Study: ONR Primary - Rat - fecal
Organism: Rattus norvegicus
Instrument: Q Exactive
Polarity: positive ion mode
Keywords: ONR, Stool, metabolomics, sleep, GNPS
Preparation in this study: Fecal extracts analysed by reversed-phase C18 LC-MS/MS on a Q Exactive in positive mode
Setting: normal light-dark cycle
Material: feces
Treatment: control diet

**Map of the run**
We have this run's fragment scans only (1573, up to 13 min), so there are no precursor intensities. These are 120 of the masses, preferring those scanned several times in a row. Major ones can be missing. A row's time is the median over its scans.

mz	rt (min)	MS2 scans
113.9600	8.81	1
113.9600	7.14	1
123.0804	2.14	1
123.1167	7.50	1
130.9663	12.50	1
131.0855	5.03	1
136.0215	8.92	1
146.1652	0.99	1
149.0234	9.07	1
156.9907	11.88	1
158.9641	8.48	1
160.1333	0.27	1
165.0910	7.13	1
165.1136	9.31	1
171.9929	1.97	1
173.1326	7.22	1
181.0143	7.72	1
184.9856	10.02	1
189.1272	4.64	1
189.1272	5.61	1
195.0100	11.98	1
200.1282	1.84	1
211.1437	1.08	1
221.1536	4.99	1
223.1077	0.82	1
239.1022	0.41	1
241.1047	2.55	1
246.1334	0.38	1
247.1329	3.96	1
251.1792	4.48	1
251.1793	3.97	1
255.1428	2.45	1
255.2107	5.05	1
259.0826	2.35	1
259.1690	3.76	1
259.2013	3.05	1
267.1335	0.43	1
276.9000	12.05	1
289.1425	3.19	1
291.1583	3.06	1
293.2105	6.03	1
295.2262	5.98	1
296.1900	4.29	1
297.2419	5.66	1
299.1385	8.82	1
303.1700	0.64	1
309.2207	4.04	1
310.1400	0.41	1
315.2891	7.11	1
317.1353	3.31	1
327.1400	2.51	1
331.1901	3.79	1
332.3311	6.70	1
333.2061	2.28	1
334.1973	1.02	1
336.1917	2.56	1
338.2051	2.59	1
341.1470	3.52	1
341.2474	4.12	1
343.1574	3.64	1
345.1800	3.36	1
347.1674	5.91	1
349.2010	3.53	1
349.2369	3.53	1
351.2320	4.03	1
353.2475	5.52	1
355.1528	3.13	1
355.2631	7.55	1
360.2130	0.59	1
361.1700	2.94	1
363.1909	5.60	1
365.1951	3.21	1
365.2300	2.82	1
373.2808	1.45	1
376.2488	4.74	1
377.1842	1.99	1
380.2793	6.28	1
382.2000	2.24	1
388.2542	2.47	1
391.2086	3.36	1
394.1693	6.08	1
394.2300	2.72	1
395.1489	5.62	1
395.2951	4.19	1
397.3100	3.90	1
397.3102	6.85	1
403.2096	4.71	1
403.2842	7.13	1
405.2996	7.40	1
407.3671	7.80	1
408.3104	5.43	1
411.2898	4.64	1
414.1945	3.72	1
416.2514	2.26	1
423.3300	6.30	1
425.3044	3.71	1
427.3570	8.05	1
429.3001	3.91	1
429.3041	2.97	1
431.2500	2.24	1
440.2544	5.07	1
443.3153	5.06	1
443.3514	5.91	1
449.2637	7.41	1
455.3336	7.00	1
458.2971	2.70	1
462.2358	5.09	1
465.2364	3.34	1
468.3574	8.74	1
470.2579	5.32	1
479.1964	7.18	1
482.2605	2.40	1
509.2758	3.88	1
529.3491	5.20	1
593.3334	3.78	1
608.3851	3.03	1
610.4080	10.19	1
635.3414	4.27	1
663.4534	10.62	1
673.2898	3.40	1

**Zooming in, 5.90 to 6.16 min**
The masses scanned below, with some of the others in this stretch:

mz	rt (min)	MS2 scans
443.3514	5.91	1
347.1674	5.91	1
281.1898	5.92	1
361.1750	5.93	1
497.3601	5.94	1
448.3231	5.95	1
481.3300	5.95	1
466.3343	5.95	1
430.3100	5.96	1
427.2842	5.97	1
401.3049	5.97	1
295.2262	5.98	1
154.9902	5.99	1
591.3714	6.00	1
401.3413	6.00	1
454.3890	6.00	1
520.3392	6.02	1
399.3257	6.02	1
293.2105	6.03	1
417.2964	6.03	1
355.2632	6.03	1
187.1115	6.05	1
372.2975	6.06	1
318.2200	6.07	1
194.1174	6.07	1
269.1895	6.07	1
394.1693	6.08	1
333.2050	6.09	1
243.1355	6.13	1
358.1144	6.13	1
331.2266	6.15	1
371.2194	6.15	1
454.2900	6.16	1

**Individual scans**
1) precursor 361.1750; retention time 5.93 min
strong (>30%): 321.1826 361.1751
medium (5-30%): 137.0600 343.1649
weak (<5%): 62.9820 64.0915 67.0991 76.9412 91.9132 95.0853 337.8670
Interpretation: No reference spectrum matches. Ranked ion formulas (unconfirmed): C15H31NaO6P+, score 0.11. Precursor loses H2O to 343.1649. Low-mass fragments fit 137.0600 C8H9O2+, 95.0853 C7H11+.

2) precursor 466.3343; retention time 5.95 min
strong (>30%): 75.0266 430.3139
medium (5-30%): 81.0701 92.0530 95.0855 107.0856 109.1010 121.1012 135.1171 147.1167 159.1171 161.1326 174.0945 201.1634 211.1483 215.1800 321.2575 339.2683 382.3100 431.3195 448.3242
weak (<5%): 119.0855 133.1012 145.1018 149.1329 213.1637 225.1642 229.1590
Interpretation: Tentatively CSCCNC(=O)CCC(C)C1CCC2C3CCC4CC(O)CCC4(C)C3CC(O)C12C or a related isomer (C27H47NO3S, [M+H]+). Class: Steroids and steroid derivatives.
Assigned peaks: 75.0266: C3H7S+ | 81.0701: C6H9+ | 92.0530: C3H10NS+ | 95.0855: C7H11+ | 107.0856: C8H11+ | 109.1010: C8H13+ | 121.1012: C9H13+ | 135.1171: C10H15+ | 145.1018: C11H13+ | 147.1167: C11H15+ | 159.1171: C12H15+ | 161.1326: C12H17+ | 174.0945: C8H16NOS+ | 201.1634: C15H21+ | 211.1483: C16H19+ | 215.1800: C16H23+ | 321.2575: C24H33+ | 339.2683: C24H35O+ | 382.3100: C26H40NO+ | 430.3139: C27H44NOS+ | 448.3242: C27H46NO2S+
Structure candidates for C27H47NO3S [M+H]+, most likely first: 30% CSCCNC(=O)CCC(C)C1CCC2C3CCC4CC(O)CCC4(C)C3CC(O)C12C | 19% CSCCNC(=O)CCC(C)C1CCC2C3C(O)CC4CC(O)CCC4(C)C3CCC12C | 51% not listed

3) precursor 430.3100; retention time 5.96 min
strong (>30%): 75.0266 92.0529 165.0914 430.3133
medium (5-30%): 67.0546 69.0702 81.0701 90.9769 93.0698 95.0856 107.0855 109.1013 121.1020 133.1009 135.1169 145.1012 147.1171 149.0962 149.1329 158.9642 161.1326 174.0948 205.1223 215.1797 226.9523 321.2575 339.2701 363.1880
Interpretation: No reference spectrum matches. Ranked ion formulas (unconfirmed): C22H44N3O3S+, score 0.10. Low-mass fragments fit 165.0914 C10H13O2+, 161.1326 C12H17+, 149.1329 C11H17+, 149.0962 C10H13O+, 147.1171 C11H15+, 145.1012 C11H13+, 135.1169 C10H15+, 133.1009 C10H13+, 109.1013 C8H13+, 107.0855 C8H11+, 95.0856 C7H11+, 93.0698 C7H9+, 81.0701 C6H9+, 69.0702 C5H9+, 67.0546 C5H7+.

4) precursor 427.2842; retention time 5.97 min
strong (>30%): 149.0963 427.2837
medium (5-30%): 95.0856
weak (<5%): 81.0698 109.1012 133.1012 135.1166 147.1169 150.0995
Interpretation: Tentative composition C27H39O4+.
Assigned peaks: 95.0856: C7H11+ | 149.0963: C10H13O+ | 427.2837: C27H39O4+ (precursor)

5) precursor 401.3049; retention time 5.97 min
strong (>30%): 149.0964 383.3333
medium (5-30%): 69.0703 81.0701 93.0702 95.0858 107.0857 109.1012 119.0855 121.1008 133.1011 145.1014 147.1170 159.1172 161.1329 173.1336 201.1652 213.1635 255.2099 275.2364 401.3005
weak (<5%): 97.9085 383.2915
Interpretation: [M+H]+ of C26H40O3, probably Inecalcitol, CC(CC#CC(C)(C)O)C1CCC2C(=CC=C3CC(O)CC(O)C3)CCCC21C. Class: Steroids and steroid derivatives.
Assigned peaks: 69.0703: C5H9+ | 81.0701: C6H9+ | 93.0702: C7H9+ | 95.0858: C7H11+ | 107.0857: C8H11+ | 109.1012: C8H13+ | 119.0855: C9H11+ | 121.1008: C9H13+ | 133.1011: C10H13+ | 145.1014: C11H13+ | 147.1170: C11H15+ | 149.0964: C10H13O+ | 159.1172: C12H15+ | 161.1329: C12H17+ | 173.1336: C13H17+ | 213.1635: C16H21+ | 275.2364: C19H31O+ (*C=C1CCCC2(C)C1CCC2C(C)CC#CC(C)(C)O)
Structure candidates for C26H40O3 [M+H]+, most likely first: 72% Inecalcitol, CC(CC#CC(C)(C)O)C1CCC2C(=CC=C3CC(O)CC(O)C3)CCCC21C | 28% not listed

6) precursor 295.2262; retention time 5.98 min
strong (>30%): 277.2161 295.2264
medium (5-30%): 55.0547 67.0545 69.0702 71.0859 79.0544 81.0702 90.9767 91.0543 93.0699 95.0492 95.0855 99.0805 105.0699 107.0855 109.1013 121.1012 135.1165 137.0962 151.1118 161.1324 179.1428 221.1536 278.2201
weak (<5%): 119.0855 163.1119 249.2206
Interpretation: Likely formula C18H30O3 ([M+H]+, ion C18H31O3+). Class: Fatty Acyls.
Assigned peaks: 55.0547: C4H7+ | 67.0545: C5H7+ | 69.0702: C5H9+ | 71.0859: C5H11+ | 79.0544: C6H7+ | 81.0702: C6H9+ | 91.0543: C7H7+ | 93.0699: C7H9+ | 95.0492: C6H7O+ | 95.0855: C7H11+ | 99.0805: C6H11O+ | 105.0699: C8H9+ | 107.0855: C8H11+ | 109.1013: C8H13+ | 119.0855: C9H11+ | 121.1012: C9H13+ | 135.1165: C10H15+ | 137.0962: C9H13O+ | 151.1118: C10H15O+ | 161.1324: C12H17+ | 163.1119: C11H15O+ | 179.1428: C12H19O+ | 221.1536: C14H21O2+ | 277.2161: C18H29O2+ | 295.2264: C18H31O3+ (precursor)

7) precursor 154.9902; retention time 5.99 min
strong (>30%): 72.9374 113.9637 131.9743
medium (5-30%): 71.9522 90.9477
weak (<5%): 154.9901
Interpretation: Reads as inorganic or metal-containing ion.

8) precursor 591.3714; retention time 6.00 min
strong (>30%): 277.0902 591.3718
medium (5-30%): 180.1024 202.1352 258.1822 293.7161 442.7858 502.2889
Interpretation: Tentatively CCCCCCCCCC(=O)OCCOCCOCCOCCOCCOCCOCCOCCOCCO (C28H56O11, [M+Na]+). Another ion of the same compound would help confirm this.
Assigned peaks: 277.0902: C9H18NaO8+ | 591.3718: C28H56NaO11+ (precursor)

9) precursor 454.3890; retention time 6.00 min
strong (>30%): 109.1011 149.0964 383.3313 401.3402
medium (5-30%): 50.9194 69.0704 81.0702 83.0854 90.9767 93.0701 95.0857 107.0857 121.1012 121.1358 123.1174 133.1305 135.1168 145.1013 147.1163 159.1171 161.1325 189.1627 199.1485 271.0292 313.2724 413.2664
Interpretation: Tentatively 5beta-cholestane-3alpha,7alpha,12alpha,26-tetrol, CC(CO)CCCC(C)C1CCC2C3C(O)CC4CC(O)CCC4(C)C3CC(O)C12C or a related isomer (C27H48O4, [M+NH4]+). Class: Steroids and steroid derivatives.
Assigned peaks: 69.0704: C5H9+ | 81.0702: C6H9+ | 83.0854: C6H11+ | 93.0701: C7H9+ | 95.0857: C7H11+ | 107.0857: C8H11+ | 109.1011: C8H13+ | 121.1012: C9H13+ | 123.1174: C9H15+ | 135.1168: C10H15+ | 145.1013: C11H13+ | 147.1163: C11H15+ | 149.0964: C10H13O+ | 159.1171: C12H15+ | 161.1325: C12H17+ | 199.1485: C15H19+ | 383.3313: C27H43O+
Structure candidates for C27H48O4 [M+NH4]+, most likely first: 14% 5beta-cholestane-3alpha,7alpha,12alpha,26-tetrol, CC(CO)CCCC(C)C1CCC2C3C(O)CC4CC(O)CCC4(C)C3CC(O)C12C | 6% 5beta-Cholestane-3alpha,7alpha,12alpha,23-tetrol, CC(C)CC(O)CC(C)C1CCC2C3C(O)CC4CC(O)CCC4(C)C3CC(O)C12C | 5% 5beta-cholestane-3alpha,7alpha,12alpha,24-tetrol, CC(C)C(O)CCC(C)C1CCC2C3C(O)CC4CC(O)CCC4(C)C3CC(O)C12C | 4% CCC1C(O)C2C(CC(O)C3(C)C(C(C)CC(C)CO)CCC23)C2(C)CCC(O)CC12 | 3% Cholestane-3,7,12,25-tetrol, CC(CCCC(C)(C)O)C1CCC2C3C(O)CC4CC(O)CCC4(C)C3CC(O)C12C | 68% not listed

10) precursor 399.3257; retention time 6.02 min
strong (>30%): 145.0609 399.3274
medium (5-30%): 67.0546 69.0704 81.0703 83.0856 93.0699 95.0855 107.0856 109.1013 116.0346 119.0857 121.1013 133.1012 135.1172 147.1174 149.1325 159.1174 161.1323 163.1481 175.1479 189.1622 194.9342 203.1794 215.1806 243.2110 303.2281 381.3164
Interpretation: The ion is C27H43O2+. Class: Steroids and steroid derivatives.
Assigned peaks: 67.0546: C5H7+ | 69.0704: C5H9+ | 81.0703: C6H9+ | 83.0856: C6H11+ | 93.0699: C7H9+ | 95.0855: C7H11+ | 107.0856: C8H11+ | 109.1013: C8H13+ | 119.0857: C9H11+ | 121.1013: C9H13+ | 133.1012: C10H13+ | 135.1172: C10H15+ | 147.1174: C11H15+ | 149.1325: C11H17+ | 159.1174: C12H15+ | 161.1323: C12H17+ | 163.1481: C12H19+ | 175.1479: C13H19+ | 203.1794: C15H23+ | 215.1806: C16H23+ | 243.2110: C18H27+ | 381.3164: C27H41O+ | 399.3274: C27H43O2+ (precursor)

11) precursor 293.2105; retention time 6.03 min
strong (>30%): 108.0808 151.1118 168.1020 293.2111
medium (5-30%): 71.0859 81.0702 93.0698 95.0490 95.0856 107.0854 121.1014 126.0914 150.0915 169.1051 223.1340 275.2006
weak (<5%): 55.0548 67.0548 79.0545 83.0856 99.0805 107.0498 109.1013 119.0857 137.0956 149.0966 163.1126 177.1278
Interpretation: The ion is C18H29O3+.
Assigned peaks: 55.0548: C4H7+ | 71.0859: C5H11+ | 79.0545: C6H7+ | 81.0702: C6H9+ | 83.0856: C6H11+ | 93.0698: C7H9+ | 95.0490: C6H7O+ | 95.0856: C7H11+ | 99.0805: C6H11O+ | 107.0854: C8H11+ | 109.1013: C8H13+ | 119.0857: C9H11+ | 121.1014: C9H13+ | 137.0956: C9H13O+ | 149.0966: C10H13O+ | 151.1118: C10H15O+ | 163.1126: C11H15O+ | 177.1278: C12H17O+ | 223.1340: C13H19O3+ | 275.2006: C18H27O2+ | 293.2111: C18H29O3+ (precursor)

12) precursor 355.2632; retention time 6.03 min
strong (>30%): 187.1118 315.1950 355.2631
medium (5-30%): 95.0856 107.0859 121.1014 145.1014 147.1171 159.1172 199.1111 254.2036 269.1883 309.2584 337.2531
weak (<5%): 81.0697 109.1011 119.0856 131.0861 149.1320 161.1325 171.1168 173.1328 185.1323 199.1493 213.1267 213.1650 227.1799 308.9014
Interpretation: Likely formula C24H38O4 ([M+H-2H2O]+, ion C24H35O2+). A better scan would help confirm this.
Assigned peaks: 95.0856: C7H11+ | 107.0859: C8H11+ | 109.1011: C8H13+ | 119.0856: C9H11+ | 121.1014: C9H13+ | 131.0861: C10H11+ | 145.1014: C11H13+ | 147.1171: C11H15+ | 159.1172: C12H15+ | 161.1325: C12H17+ | 171.1168: C13H15+ | 185.1323: C14H17+ | 187.1118: C13H15O+ | 199.1111: C14H15O+ | 227.1799: C17H23+ | 309.2584: C23H33+ | 337.2531: C24H33O+ | 355.2631: C24H35O2+ (precursor)

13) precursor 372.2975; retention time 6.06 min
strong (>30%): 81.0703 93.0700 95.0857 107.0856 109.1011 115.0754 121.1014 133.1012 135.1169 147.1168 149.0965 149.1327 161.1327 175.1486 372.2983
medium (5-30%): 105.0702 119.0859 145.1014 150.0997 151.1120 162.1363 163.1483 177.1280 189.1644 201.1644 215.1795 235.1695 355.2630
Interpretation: Tentative composition C25H39O2+. The selected precursor is its M+1 isotope peak.

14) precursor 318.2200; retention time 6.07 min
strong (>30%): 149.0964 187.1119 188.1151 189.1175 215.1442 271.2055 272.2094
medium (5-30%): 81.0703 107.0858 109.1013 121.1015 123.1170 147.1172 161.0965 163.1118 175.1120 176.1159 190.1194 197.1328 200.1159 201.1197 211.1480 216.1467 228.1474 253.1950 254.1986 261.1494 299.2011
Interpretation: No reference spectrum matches. No confident formula. Low-mass fragments fit 147.1172 C11H15+, 123.1170 C9H15+, 121.1015 C9H13+, 109.1013 C8H13+, 107.0858 C8H11+, 81.0703 C6H9+.

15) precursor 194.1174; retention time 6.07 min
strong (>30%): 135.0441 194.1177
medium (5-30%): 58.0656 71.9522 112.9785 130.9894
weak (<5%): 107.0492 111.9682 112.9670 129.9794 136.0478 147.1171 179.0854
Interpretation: Likely formula C11H16NO2 ([M]+, ion C11H16NO2+).
Assigned peaks: 58.0656: C3H8N+ | 135.0441: C8H7O2+ | 194.1177: C11H16NO2+ (precursor)
Structure candidates for C11H16NO2 [M]+, most likely first: 48% (4-carboxyphenyl)methyl-trimethylazanium, C[N+](C)(C)Cc1ccc(C(=O)O)cc1 | 3% (3-carboxyphenyl)methyl-trimethylazanium, C[N+](C)(C)Cc1cccc(C(=O)O)c1 | 49% not listed

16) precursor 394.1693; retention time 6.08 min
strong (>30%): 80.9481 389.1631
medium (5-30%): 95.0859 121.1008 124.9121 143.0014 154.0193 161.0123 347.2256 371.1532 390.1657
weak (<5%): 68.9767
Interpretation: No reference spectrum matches. No confident formula. Low-mass fragments fit 121.1008 C9H13+, 95.0859 C7H11+.

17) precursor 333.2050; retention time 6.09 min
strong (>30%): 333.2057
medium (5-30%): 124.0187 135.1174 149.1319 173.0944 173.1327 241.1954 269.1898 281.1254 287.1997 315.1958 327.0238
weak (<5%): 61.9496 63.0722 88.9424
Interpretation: Likely formula C20H28O4 ([M+H]+, ion C20H29O4+).
Assigned peaks: 135.1174: C10H15+ | 149.1319: C11H17+ | 173.1327: C13H17+ | 241.1954: C18H25+ | 269.1898: C19H25O+ | 315.1958: C20H27O3+ | 333.2057: C20H29O4+ (precursor)

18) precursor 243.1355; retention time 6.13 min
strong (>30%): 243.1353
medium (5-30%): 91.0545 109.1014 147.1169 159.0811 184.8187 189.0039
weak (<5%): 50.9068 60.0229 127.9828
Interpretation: Likely formula C14H20O2 ([M+Na]+, ion C14H20NaO2+). Another ion of the same compound would help confirm this.
Assigned peaks: 91.0545: C7H7+ | 109.1014: C8H13+ | 147.1169: C11H15+ | 159.0811: C11H11O+ | 243.1353: C14H20NaO2+ (precursor)

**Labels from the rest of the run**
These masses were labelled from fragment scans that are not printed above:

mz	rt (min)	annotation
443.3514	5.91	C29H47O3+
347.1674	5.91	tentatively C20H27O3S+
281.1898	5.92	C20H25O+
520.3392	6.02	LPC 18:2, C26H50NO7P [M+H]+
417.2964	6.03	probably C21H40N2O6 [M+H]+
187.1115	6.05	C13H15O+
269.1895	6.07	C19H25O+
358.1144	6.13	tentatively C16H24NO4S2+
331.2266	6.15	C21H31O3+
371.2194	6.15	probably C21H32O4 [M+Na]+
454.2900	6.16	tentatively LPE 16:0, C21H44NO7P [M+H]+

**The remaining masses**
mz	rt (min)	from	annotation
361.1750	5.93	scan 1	unlabelled
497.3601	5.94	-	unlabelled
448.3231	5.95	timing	probably [M+H-H2O]+ of the molecule that gives 466.3343 (C27H47NO3S)
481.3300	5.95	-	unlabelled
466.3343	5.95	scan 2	tentatively CSCCNC(=O)CCC(C)C1CCC2C3CCC4CC(O)CCC4(C)C3CC(O)C12C or an isomer, C27H47NO3S [M+H]+
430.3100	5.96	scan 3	unlabelled
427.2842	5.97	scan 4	tentatively C27H39O4+
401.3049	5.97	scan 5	likely Inecalcitol, C26H40O3 [M+H]+
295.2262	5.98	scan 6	probably C18H30O3 [M+H]+
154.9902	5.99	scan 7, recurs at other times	probably an inorganic or metal-containing ion (perhaps background, or a peak's tail)
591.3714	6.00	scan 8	tentatively CCCCCCCCCC(=O)OCCOCCOCCOCCOCCOCCOCCOCCOCCO, C28H56O11 [M+Na]+, usually a lab contaminant
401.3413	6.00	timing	probably [M+H-2H2O]+ of the molecule that gives 454.3890 (C27H48O4)
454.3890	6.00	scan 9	tentatively 5beta-cholestane-3alpha,7alpha,12alpha,26-tetrol or an isomer, C27H48O4 [M+NH4]+
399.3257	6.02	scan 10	C27H43O2+
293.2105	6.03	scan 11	C18H29O3+
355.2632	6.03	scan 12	probably C24H38O4 [M+H-2H2O]+
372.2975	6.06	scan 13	perhaps an isotope peak of C25H39O2+
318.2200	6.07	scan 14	unlabelled
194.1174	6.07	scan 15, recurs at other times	probably C11H16NO2 [M]+ (perhaps background, or a peak's tail)
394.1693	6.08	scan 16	unlabelled
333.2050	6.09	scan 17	probably C20H28O4 [M+H]+
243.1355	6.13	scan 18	probably C14H20O2 [M+Na]+

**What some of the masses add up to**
- At 5.95 min, 2 masses probably come from one molecule, tentatively CSCCNC(=O)CCC(C)C1CCC2C3CCC4CC(O)CCC4(C)C3CC(O)C12C or an isomer (C27H47NO3S): 466.3343 [M+H]+ and 448.3231 [M+H-H2O]+.
- At 6.00 min, 2 masses probably come from one molecule, tentatively 5beta-cholestane-3alpha,7alpha,12alpha,26-tetrol or an isomer (C27H48O4): 454.3890 [M+NH4]+ and 401.3413 [M+H-2H2O]+.